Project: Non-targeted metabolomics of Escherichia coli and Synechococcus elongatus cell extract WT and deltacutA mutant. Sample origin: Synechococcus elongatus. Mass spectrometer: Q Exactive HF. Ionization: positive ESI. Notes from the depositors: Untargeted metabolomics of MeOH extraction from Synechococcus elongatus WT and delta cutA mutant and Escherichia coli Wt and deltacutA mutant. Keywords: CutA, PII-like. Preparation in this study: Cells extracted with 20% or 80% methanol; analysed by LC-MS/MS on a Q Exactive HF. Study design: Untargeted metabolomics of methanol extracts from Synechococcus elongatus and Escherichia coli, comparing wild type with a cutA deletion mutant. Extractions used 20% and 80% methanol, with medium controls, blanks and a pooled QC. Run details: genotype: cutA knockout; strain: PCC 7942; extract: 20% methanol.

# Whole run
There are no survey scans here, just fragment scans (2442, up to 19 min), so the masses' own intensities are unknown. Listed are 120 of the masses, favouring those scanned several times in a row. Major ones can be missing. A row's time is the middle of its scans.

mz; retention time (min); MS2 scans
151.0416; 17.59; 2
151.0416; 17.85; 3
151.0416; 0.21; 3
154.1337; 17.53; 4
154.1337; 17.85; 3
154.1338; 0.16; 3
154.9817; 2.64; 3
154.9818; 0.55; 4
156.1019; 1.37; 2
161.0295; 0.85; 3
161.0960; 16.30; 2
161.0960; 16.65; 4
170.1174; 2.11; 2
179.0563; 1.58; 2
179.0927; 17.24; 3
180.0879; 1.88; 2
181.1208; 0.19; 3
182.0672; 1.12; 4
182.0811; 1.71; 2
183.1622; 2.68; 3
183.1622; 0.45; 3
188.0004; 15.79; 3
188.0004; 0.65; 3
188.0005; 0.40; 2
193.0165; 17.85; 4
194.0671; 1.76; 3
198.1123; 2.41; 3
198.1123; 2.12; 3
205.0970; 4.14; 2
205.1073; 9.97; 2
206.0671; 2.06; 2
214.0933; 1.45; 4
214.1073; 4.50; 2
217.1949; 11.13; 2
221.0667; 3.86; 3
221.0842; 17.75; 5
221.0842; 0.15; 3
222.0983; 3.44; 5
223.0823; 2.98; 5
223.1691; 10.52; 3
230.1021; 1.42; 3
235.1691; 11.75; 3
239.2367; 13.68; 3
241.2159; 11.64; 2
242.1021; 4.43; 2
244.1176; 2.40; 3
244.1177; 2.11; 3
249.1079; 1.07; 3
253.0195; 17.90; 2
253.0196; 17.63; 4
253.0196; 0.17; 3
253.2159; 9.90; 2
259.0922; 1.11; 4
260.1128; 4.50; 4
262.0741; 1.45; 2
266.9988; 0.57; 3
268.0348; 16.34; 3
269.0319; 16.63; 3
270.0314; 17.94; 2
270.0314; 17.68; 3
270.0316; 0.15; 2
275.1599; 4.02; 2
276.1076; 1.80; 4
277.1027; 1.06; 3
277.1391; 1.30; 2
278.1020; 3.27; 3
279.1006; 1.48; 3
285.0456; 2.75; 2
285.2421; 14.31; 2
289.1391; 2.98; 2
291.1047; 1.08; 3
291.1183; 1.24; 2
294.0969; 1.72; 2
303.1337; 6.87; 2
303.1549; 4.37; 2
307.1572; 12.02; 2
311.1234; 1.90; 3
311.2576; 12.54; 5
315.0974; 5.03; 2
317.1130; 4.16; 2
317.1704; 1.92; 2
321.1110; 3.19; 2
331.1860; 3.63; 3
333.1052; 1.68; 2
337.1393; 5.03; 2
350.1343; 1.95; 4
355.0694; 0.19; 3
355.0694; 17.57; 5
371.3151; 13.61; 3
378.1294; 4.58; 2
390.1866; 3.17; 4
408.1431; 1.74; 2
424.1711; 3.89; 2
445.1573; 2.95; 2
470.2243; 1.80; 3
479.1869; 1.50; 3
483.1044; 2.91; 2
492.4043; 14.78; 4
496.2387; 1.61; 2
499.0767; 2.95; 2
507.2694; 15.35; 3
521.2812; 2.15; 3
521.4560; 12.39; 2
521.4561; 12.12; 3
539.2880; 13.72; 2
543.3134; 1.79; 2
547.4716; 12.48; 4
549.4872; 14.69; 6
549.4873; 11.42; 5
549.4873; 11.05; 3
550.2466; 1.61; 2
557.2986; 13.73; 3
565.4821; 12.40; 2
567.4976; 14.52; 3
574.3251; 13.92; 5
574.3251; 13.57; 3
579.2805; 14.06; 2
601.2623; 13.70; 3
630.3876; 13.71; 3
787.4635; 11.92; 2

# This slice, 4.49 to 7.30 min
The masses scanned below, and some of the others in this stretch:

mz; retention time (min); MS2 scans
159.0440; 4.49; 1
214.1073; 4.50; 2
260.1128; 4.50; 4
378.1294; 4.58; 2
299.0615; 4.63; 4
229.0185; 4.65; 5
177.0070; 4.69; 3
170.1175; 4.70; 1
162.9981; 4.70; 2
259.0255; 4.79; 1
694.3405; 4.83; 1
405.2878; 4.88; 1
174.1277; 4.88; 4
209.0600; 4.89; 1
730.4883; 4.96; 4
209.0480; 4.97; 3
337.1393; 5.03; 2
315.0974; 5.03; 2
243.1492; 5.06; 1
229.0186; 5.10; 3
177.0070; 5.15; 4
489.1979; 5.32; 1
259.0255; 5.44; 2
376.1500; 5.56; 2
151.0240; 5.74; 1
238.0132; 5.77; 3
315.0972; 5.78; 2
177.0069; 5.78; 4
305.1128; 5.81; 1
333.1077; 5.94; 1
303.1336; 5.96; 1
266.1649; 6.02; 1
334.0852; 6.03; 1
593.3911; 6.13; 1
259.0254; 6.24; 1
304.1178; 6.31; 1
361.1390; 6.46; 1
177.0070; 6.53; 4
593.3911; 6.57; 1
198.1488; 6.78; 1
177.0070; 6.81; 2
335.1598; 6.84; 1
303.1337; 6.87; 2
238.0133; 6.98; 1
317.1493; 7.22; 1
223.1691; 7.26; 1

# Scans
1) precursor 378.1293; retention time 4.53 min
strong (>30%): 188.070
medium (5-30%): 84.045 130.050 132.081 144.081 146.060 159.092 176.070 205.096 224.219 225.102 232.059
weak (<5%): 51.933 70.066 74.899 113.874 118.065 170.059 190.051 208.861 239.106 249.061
Likely formula C17H19N3O7 ([M+H]+, ion C17H20N3O7+). (p = 0.97). Class: Carboxylic acids and derivatives.
Peaks:
  70.066 C4H8N+
  84.045 C4H6NO+
  118.065 C8H8N+
  130.050 C5H8NO3+
  132.081 C9H10N+
  144.081 C10H10N+
  146.060 C9H8NO+
  159.092 C10H11N2+
  176.070 C10H10NO2+
  188.070 C11H10NO2+
  225.102 C14H13N2O+

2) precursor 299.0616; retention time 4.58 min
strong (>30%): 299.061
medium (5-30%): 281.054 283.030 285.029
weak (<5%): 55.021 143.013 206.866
Reads as metal adduct ion. A better scan would help confirm this. (p = 0.73)

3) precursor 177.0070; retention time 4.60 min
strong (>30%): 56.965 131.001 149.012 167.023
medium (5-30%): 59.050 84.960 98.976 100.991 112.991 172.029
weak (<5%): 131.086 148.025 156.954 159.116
Reads as calcium adduct ion (CaC4H9O5+). (p = 0.97)

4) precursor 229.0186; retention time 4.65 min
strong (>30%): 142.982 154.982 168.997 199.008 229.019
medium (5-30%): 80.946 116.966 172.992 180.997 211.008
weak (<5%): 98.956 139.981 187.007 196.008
Precursor loses H2O to 211.008, CH2O to 199.008, C2H4O2 to 168.997. Formula: undetermined. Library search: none.

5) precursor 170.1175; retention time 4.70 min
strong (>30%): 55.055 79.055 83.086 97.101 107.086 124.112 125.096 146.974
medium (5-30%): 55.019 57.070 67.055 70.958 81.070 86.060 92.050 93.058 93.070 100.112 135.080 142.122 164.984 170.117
The ion is C9H16NO2+. (p = 1.00).
Peaks:
  55.019 C3H3O+
  55.055 C4H7+
  57.070 C4H9+
  67.055 C5H7+
  79.055 C6H7+ (C3H9NO2 lost)
  81.070 C6H9+ (C3H7NO2 lost)
  83.086 C6H11+ (C3H5NO2 lost)
  86.060 C4H8NO+ (C5H8O lost)
  92.050 C6H6N+
  93.058 C6H7N+•
  93.070 C7H9+ (C2H7NO2 lost)
  97.101 C7H13+ (C2H3NO2 lost)
  100.112 C6H14N+ (C3H2O2 lost)
  107.086 C8H11+ (CH5NO2 lost)
  124.112 C8H14N+ (CH2O2 lost)
  125.096 C8H13O+ (CH3NO lost)
  135.080 C9H11O+ (H2O + NH3 lost)
  142.122 C8H16NO+ (CO lost)
  170.117 C9H16NO2+ precursor

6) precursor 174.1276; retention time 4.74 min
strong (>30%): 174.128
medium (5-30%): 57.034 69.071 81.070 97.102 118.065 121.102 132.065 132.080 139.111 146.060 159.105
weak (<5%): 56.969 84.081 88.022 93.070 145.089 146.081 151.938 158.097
Likely formula C12H15N ([M+H]+, ion C12H16N+). (p = 0.91).
Peaks:
  69.071 C5H9+
  81.070 C6H9+ (C6H7N lost)
  84.081 C5H10N+ (C7H6 lost)
  93.070 C7H9+ (C5H7N lost)
  97.102 C7H13+ (C5H3N lost)
  118.065 C8H8N+ (C4H8 lost)
  121.102 C9H13+ (C3H3N lost)
  132.080 C9H10N+ (C3H6 lost)
  145.089 C10H11N+•
  158.097 C11H12N+ (CH4 lost)
  159.105 C11H13N+•
  174.128 C12H16N+ precursor
Candidates for C12H15N [M+H]+, with the chance of each:
  0.17 2,2,4-Trimethyl-1,2-dihydroquinoline, CC1=CC(C)(C)Nc2ccccc21
  0.06 3-ethyl-2,3-dihydro-1H-1-benzazepine, CCC1C=Cc2ccccc2NC1
  0.77 none of these

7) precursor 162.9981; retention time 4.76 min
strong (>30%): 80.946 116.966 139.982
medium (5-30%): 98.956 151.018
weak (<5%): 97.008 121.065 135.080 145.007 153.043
Reads as inorganic or metal-containing ion. (p = 0.80)

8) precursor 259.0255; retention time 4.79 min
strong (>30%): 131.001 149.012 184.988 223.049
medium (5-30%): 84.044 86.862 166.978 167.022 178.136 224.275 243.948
Reads as metal adduct ion. (p = 0.63)

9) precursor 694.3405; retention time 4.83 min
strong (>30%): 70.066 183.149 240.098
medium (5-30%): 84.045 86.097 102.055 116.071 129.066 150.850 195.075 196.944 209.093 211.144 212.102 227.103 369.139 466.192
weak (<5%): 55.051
Likely formula C31H47N7O11 ([M+H]+, ion C31H48N7O11+). (p = 0.96). Class: Polypeptides.
Peaks:
  70.066 C4H8N+
  84.045 C4H6NO+
  86.097 C5H12N+
  102.055 C4H8NO2+
  116.071 C5H10NO2+
  129.066 C5H9N2O2+
  183.149 C10H19N2O+
  209.093 C10H13N2O3+
  211.144 C11H19N2O2+
  212.102 C9H14N3O3+
  240.098 C10H14N3O4+
  466.192 C17H30N4O11+•
Candidates for C31H47N7O11 [M+H]+, with the chance of each:
  0.09 CCC(C)C(NC(=O)C1CCCN1C(=O)C(CCC(=O)O)NC(=O)C(CCC(N)=O)NC(=O)C1CCC(=O)N1)C(=O)N1CCCC1C(=O)O (in silico)
  0.03 CC(C)CC(NC(=O)C1CCCN1C(=O)C(CCC(=O)O)NC(=O)C(CCC(N)=O)NC(=O)C1CCC(=O)N1)C(=O)N1CCCC1C(=O)O (in silico)
  0.88 none of these

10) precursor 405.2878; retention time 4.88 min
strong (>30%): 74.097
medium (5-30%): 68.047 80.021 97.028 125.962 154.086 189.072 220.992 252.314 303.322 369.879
Small ions: 154.086 C8H12NO2+, 97.028 C5H5O2+. Formula: undetermined. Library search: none.

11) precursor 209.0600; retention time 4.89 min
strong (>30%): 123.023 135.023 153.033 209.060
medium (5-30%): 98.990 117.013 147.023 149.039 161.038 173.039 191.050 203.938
Precursor loses 2 H2O to 173.039. Candidate ion formulas, none certain: C14H9O2+, score 0.86. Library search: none.

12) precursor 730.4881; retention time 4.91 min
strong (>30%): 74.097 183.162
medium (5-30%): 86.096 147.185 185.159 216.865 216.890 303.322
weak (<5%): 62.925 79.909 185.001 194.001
Small ions: 86.096 C5H12N+, 74.097 C4H12N+. Formula: undetermined. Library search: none.

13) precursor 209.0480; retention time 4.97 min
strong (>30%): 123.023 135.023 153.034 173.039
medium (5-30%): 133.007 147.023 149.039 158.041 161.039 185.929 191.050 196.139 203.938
Reads as calcium adduct ion (CaC9H13O3+). (p = 0.57)

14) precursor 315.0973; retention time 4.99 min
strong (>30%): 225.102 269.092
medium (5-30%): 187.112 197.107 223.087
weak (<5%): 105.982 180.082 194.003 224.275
Likely formula C16H14N2O5 ([M+H]+, ion C16H15N2O5+). (p = 0.98).
Peaks:
  187.112 C13H15O+
  197.107 C13H13N2+
  223.087 C14H11N2O+ (C2H4O4 lost)
  225.102 C14H13N2O+ (C2H2O4 lost)
  269.092 C15H13N2O3+ (CH2O2 lost)
Candidates for C16H14N2O5 [M+H]+, with the chance of each:
  0.13 O=C(O)C1Cc2c([nH]c3ccccc23)C2(C(=O)O)CCC(=O)N12
  0.04 O=C(O)c1cccc(C(=O)NC(Cc2ccccc2)C(=O)O)n1
  0.03 O=C(NC(Cc1ccccc1)C(=O)O)c1ccc(C(=O)O)nc1 (in silico)
  0.80 none of these

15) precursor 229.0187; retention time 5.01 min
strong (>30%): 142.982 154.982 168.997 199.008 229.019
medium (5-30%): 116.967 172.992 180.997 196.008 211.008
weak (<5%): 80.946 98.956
Precursor loses H2O to 211.008, CH2O to 199.008, C2H4O2 to 168.997. Formula: undetermined. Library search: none.

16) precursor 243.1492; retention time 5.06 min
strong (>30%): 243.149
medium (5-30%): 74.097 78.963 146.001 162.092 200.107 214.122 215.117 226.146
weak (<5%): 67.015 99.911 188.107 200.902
Tentative composition C15H19N2O+. (p = 0.73).
Peaks:
  74.097 C4H12N+
  162.092 C10H12NO+ (C5H7N lost)
  188.107 C12H14NO+ (C3H5N lost)
  200.107 C13H14NO+ (C2H5N lost)
  214.122 C14H16NO+ (CH3N lost)
  226.146 C15H18N2+•
  243.149 C15H19N2O+ precursor
Candidates for C15H18N2O [M+H]+, with the chance of each:
  0.07 CC12CN3CN(C1)CC(c1ccccc1)(C3)C2=O
  0.03 Oc1ccc2c3c1c1c(n3CCNC2)CCCC1 (in silico)
  0.90 none of these

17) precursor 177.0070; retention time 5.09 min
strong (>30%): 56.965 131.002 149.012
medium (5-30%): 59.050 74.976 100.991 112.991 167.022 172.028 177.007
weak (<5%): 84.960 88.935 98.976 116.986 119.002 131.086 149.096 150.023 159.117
Reads as calcium adduct ion (CaC4H9O5+). (p = 0.97)

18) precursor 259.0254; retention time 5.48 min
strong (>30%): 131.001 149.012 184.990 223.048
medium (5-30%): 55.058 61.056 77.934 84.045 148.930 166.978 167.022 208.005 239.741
Reads as metal adduct ion. (p = 0.63)

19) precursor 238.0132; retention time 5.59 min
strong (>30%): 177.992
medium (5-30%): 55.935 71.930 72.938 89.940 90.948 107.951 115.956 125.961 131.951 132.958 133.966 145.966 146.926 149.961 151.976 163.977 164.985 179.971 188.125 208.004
Reads as inorganic or metal-containing ion. (p = 0.80)

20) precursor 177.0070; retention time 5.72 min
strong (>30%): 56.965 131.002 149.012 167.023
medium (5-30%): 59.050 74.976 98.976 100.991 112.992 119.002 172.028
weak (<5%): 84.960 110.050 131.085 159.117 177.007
Reads as calcium adduct ion (CaC4H9O5+). (p = 0.97)

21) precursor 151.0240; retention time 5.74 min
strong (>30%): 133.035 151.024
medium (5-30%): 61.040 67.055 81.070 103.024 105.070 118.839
Formula: undetermined. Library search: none.

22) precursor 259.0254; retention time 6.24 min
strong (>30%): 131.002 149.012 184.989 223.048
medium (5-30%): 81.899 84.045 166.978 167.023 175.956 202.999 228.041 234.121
Reads as metal adduct ion. (p = 0.63)

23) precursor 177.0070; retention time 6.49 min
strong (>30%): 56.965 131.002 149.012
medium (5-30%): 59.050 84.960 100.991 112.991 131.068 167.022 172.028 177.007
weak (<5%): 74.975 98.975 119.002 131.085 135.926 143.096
Reads as calcium adduct ion (CaC4H9O5+). (p = 0.97)

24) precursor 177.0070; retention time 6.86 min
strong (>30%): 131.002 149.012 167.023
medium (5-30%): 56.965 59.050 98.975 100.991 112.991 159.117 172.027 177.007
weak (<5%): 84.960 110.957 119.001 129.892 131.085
Reads as calcium adduct ion (CaC4H9O5+). (p = 0.97)

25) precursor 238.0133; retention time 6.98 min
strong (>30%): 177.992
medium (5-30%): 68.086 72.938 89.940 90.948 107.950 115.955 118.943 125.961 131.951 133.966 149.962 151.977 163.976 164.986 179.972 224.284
Reads as inorganic or metal-containing ion. (p = 0.80)

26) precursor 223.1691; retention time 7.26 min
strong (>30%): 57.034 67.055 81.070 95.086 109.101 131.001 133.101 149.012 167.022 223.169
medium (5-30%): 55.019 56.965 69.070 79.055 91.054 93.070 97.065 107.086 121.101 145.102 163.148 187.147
The ion is C14H23O2+. (p = 0.99).
Peaks:
  55.019 C3H3O+
  57.034 C3H5O+
  67.055 C5H7+
  69.070 C5H9+
  79.055 C6H7+
  81.070 C6H9+
  91.054 C7H7+
  93.070 C7H9+
  95.086 C7H11+
  97.065 C6H9O+
  107.086 C8H11+
  109.101 C8H13+
  121.101 C9H13+
  133.101 C10H13+ (C4H10O2 lost)
  145.102 C11H13+
  163.148 C12H19+ (C2H4O2 lost)
  223.169 C14H23O2+ precursor

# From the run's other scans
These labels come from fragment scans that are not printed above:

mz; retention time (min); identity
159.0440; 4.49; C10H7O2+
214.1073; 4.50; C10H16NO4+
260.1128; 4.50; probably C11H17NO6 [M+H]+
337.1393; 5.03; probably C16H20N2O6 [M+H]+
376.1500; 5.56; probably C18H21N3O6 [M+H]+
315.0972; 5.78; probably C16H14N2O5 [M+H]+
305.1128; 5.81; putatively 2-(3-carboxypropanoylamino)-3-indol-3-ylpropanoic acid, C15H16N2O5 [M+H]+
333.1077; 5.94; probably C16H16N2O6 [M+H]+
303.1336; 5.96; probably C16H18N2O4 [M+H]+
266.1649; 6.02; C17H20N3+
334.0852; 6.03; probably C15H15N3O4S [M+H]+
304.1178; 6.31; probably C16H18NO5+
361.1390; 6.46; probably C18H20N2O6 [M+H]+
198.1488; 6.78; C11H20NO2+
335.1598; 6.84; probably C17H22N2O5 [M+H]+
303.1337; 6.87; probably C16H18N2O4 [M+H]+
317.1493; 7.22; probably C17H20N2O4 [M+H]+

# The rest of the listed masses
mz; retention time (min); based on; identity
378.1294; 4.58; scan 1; probably C17H19N3O7 [M+H]+
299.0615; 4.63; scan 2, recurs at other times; probably a metal adduct ion (perhaps background, or a peak's tail)
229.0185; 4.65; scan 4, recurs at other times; unknown (perhaps background, or a peak's tail)
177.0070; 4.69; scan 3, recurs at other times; probably a calcium adduct ion (perhaps background, or a peak's tail)
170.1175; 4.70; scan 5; C9H16NO2+
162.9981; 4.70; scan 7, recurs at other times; probably an inorganic or metal-containing ion (perhaps background, or a peak's tail)
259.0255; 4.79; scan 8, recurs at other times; probably a metal adduct ion (perhaps background, or a peak's tail)
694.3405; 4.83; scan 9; probably C31H47N7O11 [M+H]+
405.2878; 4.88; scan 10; unknown
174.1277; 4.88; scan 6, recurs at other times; probably C12H15N [M+H]+ (perhaps background, or a peak's tail)
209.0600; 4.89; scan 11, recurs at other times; unknown (perhaps background, or a peak's tail)
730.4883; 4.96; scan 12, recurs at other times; unknown (perhaps background, or a peak's tail)
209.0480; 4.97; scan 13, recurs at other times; probably a calcium adduct ion (perhaps background, or a peak's tail)
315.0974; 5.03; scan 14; probably C16H14N2O5 [M+H]+
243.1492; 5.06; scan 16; tentatively C15H19N2O+
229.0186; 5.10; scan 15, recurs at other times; unknown (perhaps background, or a peak's tail)
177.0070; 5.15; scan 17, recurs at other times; probably a calcium adduct ion (perhaps background, or a peak's tail)
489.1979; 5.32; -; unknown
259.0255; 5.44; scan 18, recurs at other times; probably a metal adduct ion (perhaps background, or a peak's tail)
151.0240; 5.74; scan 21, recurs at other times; unknown (perhaps background, or a peak's tail)
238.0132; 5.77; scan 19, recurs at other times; probably an inorganic or metal-containing ion (perhaps background, or a peak's tail)
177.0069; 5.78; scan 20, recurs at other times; probably a calcium adduct ion (perhaps background, or a peak's tail)
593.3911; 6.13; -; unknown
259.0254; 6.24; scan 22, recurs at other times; probably a metal adduct ion (perhaps background, or a peak's tail)
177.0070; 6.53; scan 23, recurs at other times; probably a calcium adduct ion (perhaps background, or a peak's tail)
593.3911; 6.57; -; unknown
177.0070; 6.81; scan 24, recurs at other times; probably a calcium adduct ion (perhaps background, or a peak's tail)
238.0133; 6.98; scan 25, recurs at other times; probably an inorganic or metal-containing ion (perhaps background, or a peak's tail)
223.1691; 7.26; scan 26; C14H23O2+